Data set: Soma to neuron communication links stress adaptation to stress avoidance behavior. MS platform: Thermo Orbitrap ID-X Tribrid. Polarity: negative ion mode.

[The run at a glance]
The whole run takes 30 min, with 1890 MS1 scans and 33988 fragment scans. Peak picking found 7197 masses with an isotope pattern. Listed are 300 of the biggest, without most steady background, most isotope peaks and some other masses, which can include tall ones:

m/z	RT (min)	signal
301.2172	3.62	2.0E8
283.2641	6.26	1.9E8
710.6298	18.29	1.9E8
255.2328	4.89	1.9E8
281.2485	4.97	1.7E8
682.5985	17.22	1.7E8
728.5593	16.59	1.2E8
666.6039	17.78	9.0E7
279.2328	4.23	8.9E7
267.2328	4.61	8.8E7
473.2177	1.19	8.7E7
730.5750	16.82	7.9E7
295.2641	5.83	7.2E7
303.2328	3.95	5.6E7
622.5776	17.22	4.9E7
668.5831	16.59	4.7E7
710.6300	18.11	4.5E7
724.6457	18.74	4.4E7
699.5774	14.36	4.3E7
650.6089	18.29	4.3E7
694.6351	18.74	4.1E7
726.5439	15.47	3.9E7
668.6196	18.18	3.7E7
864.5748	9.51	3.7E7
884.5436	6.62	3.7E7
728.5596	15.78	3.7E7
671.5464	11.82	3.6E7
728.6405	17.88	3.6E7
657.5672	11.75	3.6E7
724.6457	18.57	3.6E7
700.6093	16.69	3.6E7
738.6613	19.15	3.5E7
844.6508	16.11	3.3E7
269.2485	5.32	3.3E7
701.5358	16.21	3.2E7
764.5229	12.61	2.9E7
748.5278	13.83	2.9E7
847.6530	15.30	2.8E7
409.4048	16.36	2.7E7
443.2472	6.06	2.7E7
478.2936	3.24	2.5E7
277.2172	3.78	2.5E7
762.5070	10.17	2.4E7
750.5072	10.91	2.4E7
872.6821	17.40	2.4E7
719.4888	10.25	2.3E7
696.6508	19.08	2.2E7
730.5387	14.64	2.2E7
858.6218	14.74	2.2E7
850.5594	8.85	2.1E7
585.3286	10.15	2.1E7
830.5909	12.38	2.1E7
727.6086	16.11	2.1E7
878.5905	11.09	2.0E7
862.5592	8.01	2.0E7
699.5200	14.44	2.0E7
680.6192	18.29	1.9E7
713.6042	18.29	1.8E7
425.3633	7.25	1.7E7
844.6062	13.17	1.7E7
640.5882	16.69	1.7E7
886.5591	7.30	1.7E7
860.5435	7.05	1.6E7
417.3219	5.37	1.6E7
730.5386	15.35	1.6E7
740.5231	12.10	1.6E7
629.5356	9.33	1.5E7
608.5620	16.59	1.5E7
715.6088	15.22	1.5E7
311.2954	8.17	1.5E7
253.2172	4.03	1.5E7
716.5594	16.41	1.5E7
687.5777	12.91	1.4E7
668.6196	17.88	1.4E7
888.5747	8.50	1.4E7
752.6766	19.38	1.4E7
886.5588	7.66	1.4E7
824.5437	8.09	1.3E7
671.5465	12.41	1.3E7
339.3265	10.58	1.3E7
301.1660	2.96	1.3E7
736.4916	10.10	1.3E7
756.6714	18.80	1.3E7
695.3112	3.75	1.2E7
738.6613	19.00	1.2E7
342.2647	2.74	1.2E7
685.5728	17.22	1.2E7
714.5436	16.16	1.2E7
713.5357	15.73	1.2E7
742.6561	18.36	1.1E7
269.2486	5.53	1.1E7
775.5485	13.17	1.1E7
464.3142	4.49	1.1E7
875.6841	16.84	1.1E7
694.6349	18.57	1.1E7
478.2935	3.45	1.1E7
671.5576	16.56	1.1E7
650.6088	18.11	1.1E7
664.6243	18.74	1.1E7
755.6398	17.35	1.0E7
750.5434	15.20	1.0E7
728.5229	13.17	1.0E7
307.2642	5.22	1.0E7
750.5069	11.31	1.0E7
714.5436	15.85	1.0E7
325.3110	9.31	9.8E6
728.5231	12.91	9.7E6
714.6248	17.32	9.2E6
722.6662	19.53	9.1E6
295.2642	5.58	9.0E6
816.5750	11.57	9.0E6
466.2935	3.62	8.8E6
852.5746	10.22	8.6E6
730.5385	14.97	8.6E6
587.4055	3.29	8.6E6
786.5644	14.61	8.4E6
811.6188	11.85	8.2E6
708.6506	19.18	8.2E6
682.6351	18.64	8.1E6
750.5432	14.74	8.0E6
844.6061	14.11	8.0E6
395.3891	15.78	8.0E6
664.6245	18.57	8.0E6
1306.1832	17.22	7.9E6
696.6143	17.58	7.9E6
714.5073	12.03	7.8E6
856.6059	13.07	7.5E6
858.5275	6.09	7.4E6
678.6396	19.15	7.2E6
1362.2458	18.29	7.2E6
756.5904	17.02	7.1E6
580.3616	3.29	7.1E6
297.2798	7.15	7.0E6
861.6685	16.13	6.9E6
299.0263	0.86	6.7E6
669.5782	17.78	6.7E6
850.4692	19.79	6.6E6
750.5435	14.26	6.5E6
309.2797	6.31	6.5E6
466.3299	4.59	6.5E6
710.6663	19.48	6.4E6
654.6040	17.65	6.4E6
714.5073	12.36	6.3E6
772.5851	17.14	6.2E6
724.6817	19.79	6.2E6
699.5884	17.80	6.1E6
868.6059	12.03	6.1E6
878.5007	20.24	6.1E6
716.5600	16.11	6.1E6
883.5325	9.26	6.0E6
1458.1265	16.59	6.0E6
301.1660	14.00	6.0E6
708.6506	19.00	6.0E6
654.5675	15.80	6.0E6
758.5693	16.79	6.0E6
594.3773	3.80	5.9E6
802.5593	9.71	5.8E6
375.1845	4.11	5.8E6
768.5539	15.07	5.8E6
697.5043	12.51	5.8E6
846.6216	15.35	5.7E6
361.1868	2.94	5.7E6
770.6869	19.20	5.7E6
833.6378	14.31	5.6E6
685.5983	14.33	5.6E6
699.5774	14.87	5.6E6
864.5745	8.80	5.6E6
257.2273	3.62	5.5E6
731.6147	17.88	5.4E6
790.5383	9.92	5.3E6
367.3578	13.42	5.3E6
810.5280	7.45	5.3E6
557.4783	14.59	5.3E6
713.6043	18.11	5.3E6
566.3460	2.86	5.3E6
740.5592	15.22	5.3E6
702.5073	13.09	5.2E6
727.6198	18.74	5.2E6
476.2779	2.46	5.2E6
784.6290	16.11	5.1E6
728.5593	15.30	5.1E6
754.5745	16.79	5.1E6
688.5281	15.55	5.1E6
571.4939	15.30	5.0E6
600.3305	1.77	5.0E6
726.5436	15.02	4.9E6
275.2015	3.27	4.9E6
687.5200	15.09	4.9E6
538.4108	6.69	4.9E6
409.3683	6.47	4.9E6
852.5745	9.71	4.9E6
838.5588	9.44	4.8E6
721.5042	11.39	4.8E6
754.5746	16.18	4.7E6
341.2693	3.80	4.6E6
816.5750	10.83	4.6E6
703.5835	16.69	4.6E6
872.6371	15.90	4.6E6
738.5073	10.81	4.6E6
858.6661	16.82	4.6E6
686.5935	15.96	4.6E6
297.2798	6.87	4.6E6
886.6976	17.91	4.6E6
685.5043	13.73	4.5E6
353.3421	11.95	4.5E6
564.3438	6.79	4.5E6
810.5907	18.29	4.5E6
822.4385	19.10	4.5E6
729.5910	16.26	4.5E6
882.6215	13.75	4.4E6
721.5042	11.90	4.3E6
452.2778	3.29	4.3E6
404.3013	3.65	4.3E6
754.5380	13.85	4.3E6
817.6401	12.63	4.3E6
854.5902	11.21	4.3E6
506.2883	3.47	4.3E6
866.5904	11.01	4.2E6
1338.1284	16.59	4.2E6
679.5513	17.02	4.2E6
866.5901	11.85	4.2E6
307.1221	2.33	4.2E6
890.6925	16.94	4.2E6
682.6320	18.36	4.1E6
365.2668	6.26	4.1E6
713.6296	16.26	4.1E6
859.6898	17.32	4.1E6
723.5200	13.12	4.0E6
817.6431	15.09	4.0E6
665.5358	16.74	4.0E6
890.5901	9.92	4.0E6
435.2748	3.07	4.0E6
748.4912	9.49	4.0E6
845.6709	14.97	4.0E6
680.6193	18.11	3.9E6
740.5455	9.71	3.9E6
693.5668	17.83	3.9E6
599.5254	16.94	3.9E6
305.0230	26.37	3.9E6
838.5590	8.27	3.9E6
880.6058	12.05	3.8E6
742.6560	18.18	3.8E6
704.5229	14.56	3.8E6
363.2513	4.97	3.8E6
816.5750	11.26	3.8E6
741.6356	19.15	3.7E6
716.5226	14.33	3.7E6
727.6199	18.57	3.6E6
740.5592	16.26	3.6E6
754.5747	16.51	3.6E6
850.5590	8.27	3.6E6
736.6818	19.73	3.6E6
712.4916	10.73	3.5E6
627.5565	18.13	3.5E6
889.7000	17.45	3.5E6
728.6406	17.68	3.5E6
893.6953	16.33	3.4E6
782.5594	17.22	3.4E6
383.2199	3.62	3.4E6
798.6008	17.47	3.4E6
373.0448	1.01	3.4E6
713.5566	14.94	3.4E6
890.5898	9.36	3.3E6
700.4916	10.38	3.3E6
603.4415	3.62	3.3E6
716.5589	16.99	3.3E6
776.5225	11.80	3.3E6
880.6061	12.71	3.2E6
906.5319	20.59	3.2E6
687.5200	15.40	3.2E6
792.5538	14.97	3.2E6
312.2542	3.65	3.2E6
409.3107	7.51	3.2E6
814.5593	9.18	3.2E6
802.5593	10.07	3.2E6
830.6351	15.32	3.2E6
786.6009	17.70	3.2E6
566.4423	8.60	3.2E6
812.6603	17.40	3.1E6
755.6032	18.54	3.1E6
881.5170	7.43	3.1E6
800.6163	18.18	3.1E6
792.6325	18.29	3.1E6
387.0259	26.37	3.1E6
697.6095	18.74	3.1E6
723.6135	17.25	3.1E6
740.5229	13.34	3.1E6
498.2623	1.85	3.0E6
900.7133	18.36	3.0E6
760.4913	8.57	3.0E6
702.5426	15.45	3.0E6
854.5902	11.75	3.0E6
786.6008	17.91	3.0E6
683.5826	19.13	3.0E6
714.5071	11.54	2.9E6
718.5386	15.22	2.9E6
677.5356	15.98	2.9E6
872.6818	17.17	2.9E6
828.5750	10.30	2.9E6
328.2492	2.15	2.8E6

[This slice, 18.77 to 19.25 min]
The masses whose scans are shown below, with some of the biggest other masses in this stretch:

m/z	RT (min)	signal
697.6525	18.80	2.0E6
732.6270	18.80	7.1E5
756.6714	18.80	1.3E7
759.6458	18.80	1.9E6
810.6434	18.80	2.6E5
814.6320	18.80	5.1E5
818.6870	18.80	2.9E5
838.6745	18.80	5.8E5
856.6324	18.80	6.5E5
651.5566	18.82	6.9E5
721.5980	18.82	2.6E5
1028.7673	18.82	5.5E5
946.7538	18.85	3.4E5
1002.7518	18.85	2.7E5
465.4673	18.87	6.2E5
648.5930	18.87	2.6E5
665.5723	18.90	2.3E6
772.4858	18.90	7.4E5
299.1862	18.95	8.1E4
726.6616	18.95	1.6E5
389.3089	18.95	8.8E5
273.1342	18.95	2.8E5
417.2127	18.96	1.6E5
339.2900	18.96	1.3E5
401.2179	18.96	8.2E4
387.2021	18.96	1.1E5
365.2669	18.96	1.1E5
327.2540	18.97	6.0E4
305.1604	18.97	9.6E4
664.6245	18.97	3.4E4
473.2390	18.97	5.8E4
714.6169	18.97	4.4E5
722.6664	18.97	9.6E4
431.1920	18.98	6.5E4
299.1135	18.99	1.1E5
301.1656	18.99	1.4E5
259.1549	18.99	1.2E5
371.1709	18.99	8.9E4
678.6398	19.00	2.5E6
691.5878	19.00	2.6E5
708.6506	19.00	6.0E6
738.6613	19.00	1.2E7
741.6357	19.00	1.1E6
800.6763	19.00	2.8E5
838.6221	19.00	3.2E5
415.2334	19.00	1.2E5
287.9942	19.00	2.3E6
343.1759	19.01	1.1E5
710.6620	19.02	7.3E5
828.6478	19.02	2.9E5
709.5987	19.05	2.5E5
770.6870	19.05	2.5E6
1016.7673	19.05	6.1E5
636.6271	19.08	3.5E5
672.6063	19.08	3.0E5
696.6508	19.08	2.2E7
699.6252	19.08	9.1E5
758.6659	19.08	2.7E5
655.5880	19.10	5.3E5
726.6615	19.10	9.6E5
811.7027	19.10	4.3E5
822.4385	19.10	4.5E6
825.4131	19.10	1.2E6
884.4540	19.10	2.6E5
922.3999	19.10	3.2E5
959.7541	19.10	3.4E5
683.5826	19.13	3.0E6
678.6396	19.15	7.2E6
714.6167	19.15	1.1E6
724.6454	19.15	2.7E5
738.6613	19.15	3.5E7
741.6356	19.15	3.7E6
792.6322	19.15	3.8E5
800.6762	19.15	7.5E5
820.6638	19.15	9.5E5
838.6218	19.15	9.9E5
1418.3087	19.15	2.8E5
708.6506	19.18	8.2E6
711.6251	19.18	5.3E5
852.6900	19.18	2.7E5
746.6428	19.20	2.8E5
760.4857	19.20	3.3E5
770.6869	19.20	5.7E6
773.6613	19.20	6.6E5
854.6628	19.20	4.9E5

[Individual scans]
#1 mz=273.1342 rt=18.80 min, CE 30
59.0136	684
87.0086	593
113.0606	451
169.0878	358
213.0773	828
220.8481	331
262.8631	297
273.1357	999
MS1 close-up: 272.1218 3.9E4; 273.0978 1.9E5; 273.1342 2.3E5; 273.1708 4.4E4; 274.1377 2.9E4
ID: The ion is C13H21O6-.
Peak assignments: m/z 59.0136 C2H3O2-; m/z 87.0086 C3H3O3-; m/z 113.0606 C6H9O2-; m/z 169.0878 C9H13O3-; m/z 213.0773 C10H13O5- loss of C3H8O; m/z 273.1357 C13H21O6- (precursor)

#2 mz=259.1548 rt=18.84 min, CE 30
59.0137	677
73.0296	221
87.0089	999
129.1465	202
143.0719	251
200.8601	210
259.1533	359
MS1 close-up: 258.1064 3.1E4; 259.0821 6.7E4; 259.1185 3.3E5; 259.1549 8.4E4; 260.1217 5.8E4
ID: The ion is C13H23O5-.
Peak assignments: m/z 59.0137 C2H3O2-; m/z 73.0296 C3H5O2-; m/z 87.0089 C3H3O3-; m/z 143.0719 C7H11O3-; m/z 259.1533 C13H23O5- (precursor)

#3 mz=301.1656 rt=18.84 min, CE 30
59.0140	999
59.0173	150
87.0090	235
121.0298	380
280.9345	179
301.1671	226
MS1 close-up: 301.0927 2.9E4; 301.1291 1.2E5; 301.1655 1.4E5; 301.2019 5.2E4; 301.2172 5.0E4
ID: The ion is C15H25O6-.
Peak assignments: m/z 59.0140 C2H3O2-; m/z 87.0090 C3H3O3-; m/z 121.0298 C7H5O2-; m/z 301.1671 C15H25O6- (precursor)

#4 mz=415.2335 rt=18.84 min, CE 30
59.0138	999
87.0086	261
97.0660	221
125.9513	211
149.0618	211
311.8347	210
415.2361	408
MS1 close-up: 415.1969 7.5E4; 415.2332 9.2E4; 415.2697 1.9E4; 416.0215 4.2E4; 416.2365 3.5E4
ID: The ion is C21H35O8-.
Peak assignments: m/z 59.0138 C2H3O2-; m/z 87.0086 C3H3O3-; m/z 97.0660 C6H9O-; m/z 415.2361 C21H35O8- (precursor)

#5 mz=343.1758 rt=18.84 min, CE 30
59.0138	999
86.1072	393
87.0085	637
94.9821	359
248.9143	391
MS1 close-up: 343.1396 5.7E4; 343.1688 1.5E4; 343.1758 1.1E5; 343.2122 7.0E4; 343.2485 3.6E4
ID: The ion is C17H27O7-.
Peak assignments: m/z 59.0138 C2H3O2-; m/z 87.0085 C3H3O3-

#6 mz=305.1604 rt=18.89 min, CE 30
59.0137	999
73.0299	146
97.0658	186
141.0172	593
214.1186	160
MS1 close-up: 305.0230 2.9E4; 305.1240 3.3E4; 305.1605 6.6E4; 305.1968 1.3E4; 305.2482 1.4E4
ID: The ion is C14H25O7-. This ion alone may not settle the call.
Peak assignments: m/z 59.0137 C2H3O2-; m/z 73.0299 C3H5O2-; m/z 97.0658 C6H9O-

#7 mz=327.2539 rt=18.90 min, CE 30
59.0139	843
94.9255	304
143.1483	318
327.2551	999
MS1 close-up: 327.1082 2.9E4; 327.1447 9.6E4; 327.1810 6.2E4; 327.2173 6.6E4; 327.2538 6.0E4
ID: The ion is C19H35O4-.
Peak assignments: m/z 59.0139 C2H3O2-; m/z 327.2551 C19H35O4- (precursor)

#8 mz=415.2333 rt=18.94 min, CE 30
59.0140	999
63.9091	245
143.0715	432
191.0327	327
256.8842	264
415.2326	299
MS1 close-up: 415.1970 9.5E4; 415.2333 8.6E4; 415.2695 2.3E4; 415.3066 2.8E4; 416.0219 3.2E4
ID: Best ion formula, uncertain: C21H35O8-. The spectrum may be mixed.
Peak assignments: m/z 59.0140 C2H3O2-; m/z 143.0715 C7H11O3-; m/z 415.2326 C21H35O8- (precursor)

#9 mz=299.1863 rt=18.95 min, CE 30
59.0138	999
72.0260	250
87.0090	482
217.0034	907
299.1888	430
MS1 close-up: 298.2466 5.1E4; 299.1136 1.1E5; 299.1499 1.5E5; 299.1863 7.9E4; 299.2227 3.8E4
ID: Best ion formula, uncertain: C16H27O5-. The spectrum may be mixed.
Peak assignments: m/z 59.0138 C2H3O2-; m/z 87.0090 C3H3O3-; m/z 299.1888 C16H27O5- (precursor)

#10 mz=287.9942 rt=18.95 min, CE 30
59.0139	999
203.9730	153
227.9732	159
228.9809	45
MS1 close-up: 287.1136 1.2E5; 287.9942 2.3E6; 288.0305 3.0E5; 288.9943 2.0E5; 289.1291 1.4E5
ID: Precursor loses C2H4O2 to 227.9732. Tentative formulas, best first: C8H8N3O5P2- 0.71; C6H11NO8PS- 0.11. If right, neutral C8H9N3O5P2, [M-H]-. If C8H8N3O5P2-: fragment formulas: 227.9732 C6H4N3O3P2-, 203.9730 C4H4N3O3P2-, 59.0139 C2H3O2-. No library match.

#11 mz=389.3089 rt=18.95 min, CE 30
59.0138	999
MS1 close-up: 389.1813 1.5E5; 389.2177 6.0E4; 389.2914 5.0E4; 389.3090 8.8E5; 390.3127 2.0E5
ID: Best ion formula, uncertain: C22H45O3S-. This scan alone may not settle the call.
Peak assignments: m/z 59.0138 C2H3O2-

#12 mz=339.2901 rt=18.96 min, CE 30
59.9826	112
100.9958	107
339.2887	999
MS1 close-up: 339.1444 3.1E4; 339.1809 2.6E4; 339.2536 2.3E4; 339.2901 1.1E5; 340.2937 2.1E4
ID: Best ion formula, uncertain: C21H39O3-. This scan alone may not settle the call. The spectrum may be mixed.

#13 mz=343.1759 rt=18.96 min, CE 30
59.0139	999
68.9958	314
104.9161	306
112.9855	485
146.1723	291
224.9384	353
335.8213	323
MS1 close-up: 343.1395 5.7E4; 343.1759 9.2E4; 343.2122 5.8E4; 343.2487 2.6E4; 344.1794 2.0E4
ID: Best ion formula, uncertain: C17H27O7-. Some main peaks are unassigned, so the spectrum may be mixed. The spectrum may be mixed.

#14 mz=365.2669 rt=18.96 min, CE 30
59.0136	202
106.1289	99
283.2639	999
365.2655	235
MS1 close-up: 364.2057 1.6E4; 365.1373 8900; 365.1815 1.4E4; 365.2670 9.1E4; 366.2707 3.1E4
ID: Best ion formula, uncertain: C20H38NaO4-. This ion alone may not settle the call.
Peak assignments: m/z 59.0136 C2H3O2-; m/z 283.2639 C18H35O2- loss of C2H3NaO2; m/z 365.2655 C20H38NaO4- (precursor)

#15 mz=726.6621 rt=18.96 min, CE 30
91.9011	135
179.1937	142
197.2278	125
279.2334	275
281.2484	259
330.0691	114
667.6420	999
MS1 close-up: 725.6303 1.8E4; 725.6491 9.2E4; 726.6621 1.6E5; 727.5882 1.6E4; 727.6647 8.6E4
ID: The ion is C44H88NO6-. This scan alone may not settle the call.

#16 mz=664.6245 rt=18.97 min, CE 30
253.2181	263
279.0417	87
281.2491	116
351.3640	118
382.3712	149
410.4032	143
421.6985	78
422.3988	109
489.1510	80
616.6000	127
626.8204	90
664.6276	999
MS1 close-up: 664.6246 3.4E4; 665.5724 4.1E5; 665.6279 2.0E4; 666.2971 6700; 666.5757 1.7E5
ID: The ion is C42H82NO4-. This scan alone may not settle the call.

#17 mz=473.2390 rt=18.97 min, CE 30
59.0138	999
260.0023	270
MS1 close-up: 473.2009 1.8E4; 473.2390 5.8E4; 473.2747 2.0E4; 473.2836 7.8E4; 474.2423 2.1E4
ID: Best ion formula, uncertain: C23H37O10-. This ion alone may not settle the call. The spectrum may be mixed.
Peak assignments: m/z 59.0138 C2H3O2-

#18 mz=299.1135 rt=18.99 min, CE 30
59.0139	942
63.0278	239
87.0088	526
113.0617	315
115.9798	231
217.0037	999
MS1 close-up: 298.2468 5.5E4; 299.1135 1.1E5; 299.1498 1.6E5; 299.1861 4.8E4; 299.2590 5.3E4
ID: Best ion formula, uncertain: C14H19O7-. This scan alone may not settle the call. The spectrum may be mixed.
Peak assignments: m/z 59.0139 C2H3O2-; m/z 87.0088 C3H3O3-; m/z 113.0617 C6H9O2-

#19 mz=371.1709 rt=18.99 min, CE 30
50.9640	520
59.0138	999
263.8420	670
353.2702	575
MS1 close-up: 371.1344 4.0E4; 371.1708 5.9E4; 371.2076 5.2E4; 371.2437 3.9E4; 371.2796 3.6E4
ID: Best ion formula, uncertain: C18H27O8-. This scan alone may not settle the call. Some main peaks are unassigned, so the spectrum may be mixed. The spectrum may be mixed.

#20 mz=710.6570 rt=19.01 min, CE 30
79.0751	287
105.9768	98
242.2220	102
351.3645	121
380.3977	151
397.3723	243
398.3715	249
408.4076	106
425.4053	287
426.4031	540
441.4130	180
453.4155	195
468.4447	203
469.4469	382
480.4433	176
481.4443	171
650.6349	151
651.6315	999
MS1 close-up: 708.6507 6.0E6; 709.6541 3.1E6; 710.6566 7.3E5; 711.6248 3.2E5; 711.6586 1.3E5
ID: Best ion formula, uncertain: C44H86NO5-. The selected precursor is its M+2 isotope peak.

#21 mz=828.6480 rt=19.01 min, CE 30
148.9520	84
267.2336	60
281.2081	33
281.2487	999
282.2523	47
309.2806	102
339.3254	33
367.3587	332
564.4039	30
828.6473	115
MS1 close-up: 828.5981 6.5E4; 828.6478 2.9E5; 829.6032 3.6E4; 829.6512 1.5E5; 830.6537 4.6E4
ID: Level 3: PE 18:1_24:0 | C47H92NO8P | [M-H]-. Chain lengths come from the fragments; sn-positions and double-bond positions are open.
Peak assignments: m/z 267.2336 C17H31O2-; m/z 281.2487 C18H33O2-; m/z 309.2806 C20H37O2-; m/z 367.3587 C24H47O2-; m/z 828.6473 C47H91NO8P- (precursor)

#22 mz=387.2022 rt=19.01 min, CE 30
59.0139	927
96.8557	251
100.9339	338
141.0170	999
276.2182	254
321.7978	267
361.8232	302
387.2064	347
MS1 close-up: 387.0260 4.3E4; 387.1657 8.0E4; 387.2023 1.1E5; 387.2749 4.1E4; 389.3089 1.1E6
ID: Best ion formula, uncertain: C19H31O8-. This scan alone may not settle the call. Some main peaks are unassigned, so the spectrum may be mixed. The spectrum may be mixed.

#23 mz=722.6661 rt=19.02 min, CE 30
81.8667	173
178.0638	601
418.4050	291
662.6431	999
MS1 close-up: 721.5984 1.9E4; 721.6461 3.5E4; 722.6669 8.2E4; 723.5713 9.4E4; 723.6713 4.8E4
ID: The ion is C45H88NO5-.

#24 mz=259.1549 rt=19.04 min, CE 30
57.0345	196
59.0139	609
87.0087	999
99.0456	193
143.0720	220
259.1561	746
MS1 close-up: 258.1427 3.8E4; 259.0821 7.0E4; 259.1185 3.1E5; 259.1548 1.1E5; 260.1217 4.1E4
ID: The ion is C13H23O5-.
Peak assignments: m/z 57.0345 C3H5O-; m/z 59.0139 C2H3O2-; m/z 87.0087 C3H3O3-; m/z 99.0456 C5H7O2-; m/z 143.0720 C7H11O3-; m/z 259.1561 C13H23O5- (precursor)

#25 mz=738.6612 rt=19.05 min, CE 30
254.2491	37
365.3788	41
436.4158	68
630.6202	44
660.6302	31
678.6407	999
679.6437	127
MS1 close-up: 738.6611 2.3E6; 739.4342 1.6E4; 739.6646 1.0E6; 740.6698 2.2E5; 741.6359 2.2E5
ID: The ion is C45H88NO6-. Class: Sphingolipids.
Peak assignments: m/z 365.3788 C25H49O-; m/z 436.4158 C28H54NO2-; m/z 630.6202 C42H80NO2-; m/z 678.6407 C43H84NO4- loss of C2H4O2

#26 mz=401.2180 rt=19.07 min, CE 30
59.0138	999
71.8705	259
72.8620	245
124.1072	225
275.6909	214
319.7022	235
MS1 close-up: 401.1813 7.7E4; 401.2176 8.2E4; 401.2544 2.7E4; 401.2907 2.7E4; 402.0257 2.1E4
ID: Best ion formula, uncertain: C20H33O8-. Some main peaks are unassigned, so the spectrum may be mixed. The spectrum may be mixed.

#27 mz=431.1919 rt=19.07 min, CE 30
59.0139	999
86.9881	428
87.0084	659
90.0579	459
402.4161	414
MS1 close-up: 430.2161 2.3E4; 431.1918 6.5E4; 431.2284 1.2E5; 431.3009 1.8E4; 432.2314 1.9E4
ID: Best ion formula, uncertain: C20H31O10-. The spectrum may be mixed.
Peak assignments: m/z 59.0139 C2H3O2-; m/z 87.0084 C3H3O3-

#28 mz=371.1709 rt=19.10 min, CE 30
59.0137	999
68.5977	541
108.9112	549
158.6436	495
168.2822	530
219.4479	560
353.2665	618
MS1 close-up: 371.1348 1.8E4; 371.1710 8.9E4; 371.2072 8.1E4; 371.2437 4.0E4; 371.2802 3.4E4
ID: Best ion formula, uncertain: C18H27O8-. This scan alone may not settle the call. Some main peaks are unassigned, so the spectrum may be mixed. The spectrum may be mixed.

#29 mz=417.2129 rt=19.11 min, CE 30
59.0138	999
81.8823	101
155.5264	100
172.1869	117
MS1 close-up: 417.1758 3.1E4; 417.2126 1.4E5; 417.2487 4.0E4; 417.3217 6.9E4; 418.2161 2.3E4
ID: The ion is C20H33O9-. This scan alone may not settle the call. The spectrum may be mixed.
Peak assignments: m/z 59.0138 C2H3O2-

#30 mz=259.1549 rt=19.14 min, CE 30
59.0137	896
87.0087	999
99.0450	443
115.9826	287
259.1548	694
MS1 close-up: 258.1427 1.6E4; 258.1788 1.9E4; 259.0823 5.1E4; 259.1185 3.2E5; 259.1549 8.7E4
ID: The ion is C13H23O5-.
Peak assignments: m/z 59.0137 C2H3O2-; m/z 87.0087 C3H3O3-; m/z 99.0450 C5H7O2-; m/z 259.1548 C13H23O5- (precursor)

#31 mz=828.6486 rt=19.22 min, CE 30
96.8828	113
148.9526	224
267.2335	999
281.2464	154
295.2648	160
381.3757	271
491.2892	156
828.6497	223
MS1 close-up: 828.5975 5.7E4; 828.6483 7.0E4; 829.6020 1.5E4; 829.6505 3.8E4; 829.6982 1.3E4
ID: Ion C47H91NO8P-, likely [M-H]- of C47H92NO8P; structure open. Class: Glycerophospholipids.
Peak assignments: m/z 148.9526 C2NO5P-•; m/z 267.2335 C17H31O2-; m/z 295.2648 C19H35O2-; m/z 828.6497 C47H91NO8P- (precursor)

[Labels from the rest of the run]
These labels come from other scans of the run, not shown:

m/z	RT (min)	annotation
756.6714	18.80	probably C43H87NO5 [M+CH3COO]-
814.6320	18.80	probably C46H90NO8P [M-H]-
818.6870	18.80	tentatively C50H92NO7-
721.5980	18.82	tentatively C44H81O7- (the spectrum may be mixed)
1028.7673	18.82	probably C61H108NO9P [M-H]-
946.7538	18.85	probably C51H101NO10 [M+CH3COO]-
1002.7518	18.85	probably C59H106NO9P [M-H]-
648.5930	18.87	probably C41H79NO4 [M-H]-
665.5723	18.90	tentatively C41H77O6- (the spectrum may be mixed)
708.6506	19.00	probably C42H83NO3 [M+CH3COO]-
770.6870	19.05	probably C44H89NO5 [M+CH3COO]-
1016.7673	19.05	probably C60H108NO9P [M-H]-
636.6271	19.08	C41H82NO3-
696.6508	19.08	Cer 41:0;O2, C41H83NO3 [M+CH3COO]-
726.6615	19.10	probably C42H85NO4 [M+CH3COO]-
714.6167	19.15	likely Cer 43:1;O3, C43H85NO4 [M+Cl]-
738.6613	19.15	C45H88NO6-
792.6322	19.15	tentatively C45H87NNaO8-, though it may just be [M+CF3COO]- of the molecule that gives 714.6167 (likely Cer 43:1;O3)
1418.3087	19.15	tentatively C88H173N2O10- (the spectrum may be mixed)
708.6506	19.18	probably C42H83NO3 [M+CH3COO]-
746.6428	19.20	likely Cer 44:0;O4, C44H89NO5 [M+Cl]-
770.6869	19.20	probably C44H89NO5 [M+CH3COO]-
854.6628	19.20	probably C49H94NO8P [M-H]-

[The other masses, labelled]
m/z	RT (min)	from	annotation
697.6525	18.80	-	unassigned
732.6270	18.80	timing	probably [M+Cl]- of the molecule that gives 756.6714 (C43H87NO5)
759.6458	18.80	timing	probably [M+NO3]- of the molecule that gives 756.6714 (C43H87NO5)
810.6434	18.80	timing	probably [M+CF3COO]- of the molecule that gives 756.6714 (C43H87NO5)
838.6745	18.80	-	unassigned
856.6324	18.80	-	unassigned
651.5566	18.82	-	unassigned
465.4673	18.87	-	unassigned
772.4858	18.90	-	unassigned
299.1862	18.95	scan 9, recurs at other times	tentatively C16H27O5- (the spectrum may be mixed) (perhaps background, or a peak's tail)
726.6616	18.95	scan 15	probably C44H88NO6-
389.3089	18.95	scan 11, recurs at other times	tentatively C22H45O3S- (perhaps background, or a peak's tail)
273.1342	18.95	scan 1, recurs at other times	C13H21O6- (perhaps background, or a peak's tail)
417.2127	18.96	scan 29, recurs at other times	probably C20H33O9- (the spectrum may be mixed) (perhaps background, or a peak's tail)
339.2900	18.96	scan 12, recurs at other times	tentatively C21H39O3- (the spectrum may be mixed) (perhaps background, or a peak's tail)
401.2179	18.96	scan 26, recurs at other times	tentatively C20H33O8- (the spectrum may be mixed) (perhaps background, or a peak's tail)
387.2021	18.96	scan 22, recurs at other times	tentatively C19H31O8- (the spectrum may be mixed) (perhaps background, or a peak's tail)
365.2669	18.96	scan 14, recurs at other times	tentatively C20H38NaO4- (perhaps background, or a peak's tail)
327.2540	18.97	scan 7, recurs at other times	C19H35O4- (perhaps background, or a peak's tail)
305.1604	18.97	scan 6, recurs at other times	probably C14H25O7- (perhaps background, or a peak's tail)
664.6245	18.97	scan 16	probably C42H82NO4-
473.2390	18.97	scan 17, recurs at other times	tentatively C23H37O10- (the spectrum may be mixed) (perhaps background, or a peak's tail)
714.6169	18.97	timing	probably [M+Cl]- of the molecule that gives 738.6613 (C43H85NO4)
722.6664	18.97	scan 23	probably C45H88NO5-
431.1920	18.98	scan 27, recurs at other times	tentatively C20H31O10- (the spectrum may be mixed) (perhaps background, or a peak's tail)
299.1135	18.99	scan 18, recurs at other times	tentatively C14H19O7- (the spectrum may be mixed) (perhaps background, or a peak's tail)
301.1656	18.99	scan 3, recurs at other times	C15H25O6- (perhaps background, or a peak's tail)
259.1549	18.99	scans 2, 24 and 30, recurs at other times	C13H23O5- (perhaps background, or a peak's tail)
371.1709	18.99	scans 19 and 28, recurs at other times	tentatively C18H27O8- (the spectrum may be mixed) (perhaps background, or a peak's tail)
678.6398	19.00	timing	probably [M-H]- of the molecule that gives 738.6613 (C43H85NO4)
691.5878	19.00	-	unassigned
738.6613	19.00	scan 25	C45H88NO6-, which with 678.6398, 714.6169 and 741.6357 fits [M+CH3COO]- of C43H85NO4
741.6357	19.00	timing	probably [M+NO3]- of the molecule that gives 738.6613 (C43H85NO4)
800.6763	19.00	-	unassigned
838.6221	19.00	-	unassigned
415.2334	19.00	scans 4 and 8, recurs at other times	C21H35O8- (perhaps background, or a peak's tail)
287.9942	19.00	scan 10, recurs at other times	unassigned (perhaps background, or a peak's tail)
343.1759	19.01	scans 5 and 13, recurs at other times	C17H27O7- (perhaps background, or a peak's tail)
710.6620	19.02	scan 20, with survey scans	probably an isotope peak of 708.6506
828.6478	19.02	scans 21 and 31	PE 18:1_24:0, C47H92NO8P [M-H]-
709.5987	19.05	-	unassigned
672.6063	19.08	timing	probably [M+Cl]- of the molecule that gives 696.6508 (Cer 41:0;O2)
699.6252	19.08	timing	probably [M+NO3]- of the molecule that gives 696.6508 (Cer 41:0;O2)
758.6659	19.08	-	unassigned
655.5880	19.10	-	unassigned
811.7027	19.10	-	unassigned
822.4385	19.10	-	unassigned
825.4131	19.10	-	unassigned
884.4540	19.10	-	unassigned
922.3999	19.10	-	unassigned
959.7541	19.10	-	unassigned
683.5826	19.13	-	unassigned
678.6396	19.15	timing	probably [M-H]- of the molecule that gives 714.6167 (likely Cer 43:1;O3)
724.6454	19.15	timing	probably [M+HCOO]- of the molecule that gives 714.6167 (likely Cer 43:1;O3)
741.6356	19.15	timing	probably [M+NO3]- of the molecule that gives 714.6167 (likely Cer 43:1;O3)
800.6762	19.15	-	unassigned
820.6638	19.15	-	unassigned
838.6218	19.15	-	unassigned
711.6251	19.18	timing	probably [M+NO3]- of the molecule that gives 708.6506 (C42H83NO3)
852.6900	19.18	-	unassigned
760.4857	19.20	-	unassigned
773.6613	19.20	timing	probably [M+NO3]- of the molecule that gives 746.6428 (likely Cer 44:0;O4)

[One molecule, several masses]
- At 18.80 min, 4 masses probably come from one molecule, C43H87NO5: 756.6714 [M+CH3COO]-, 732.6270 [M+Cl]-, 759.6458 [M+NO3]- and 810.6434 [M+CF3COO]-.
- At 19.00 min, 4 masses probably come from one molecule, C43H85NO4: 738.6613 [M+CH3COO]-, 678.6398 [M-H]-, 714.6169 [M+Cl]- and 741.6357 [M+NO3]-.
- At 19.08 min, 3 masses probably come from one molecule, Cer 41:0;O2 (C41H83NO3): 696.6508 [M+CH3COO]-, 672.6063 [M+Cl]- and 699.6252 [M+NO3]-.
- At 19.15 min, 4 masses probably come from one molecule, likely Cer 43:1;O3 (C43H85NO4): 714.6167 [M+Cl]-, 678.6396 [M-H]-, 724.6454 [M+HCOO]- and 741.6356 [M+NO3]-.
- At 19.18 min, 2 masses probably come from one molecule, C42H83NO3: 708.6506 [M+CH3COO]- and 711.6251 [M+NO3]-.
- At 19.20 min, 2 masses probably come from one molecule, likely Cer 44:0;O4 (C44H89NO5): 746.6428 [M+Cl]- and 773.6613 [M+NO3]-.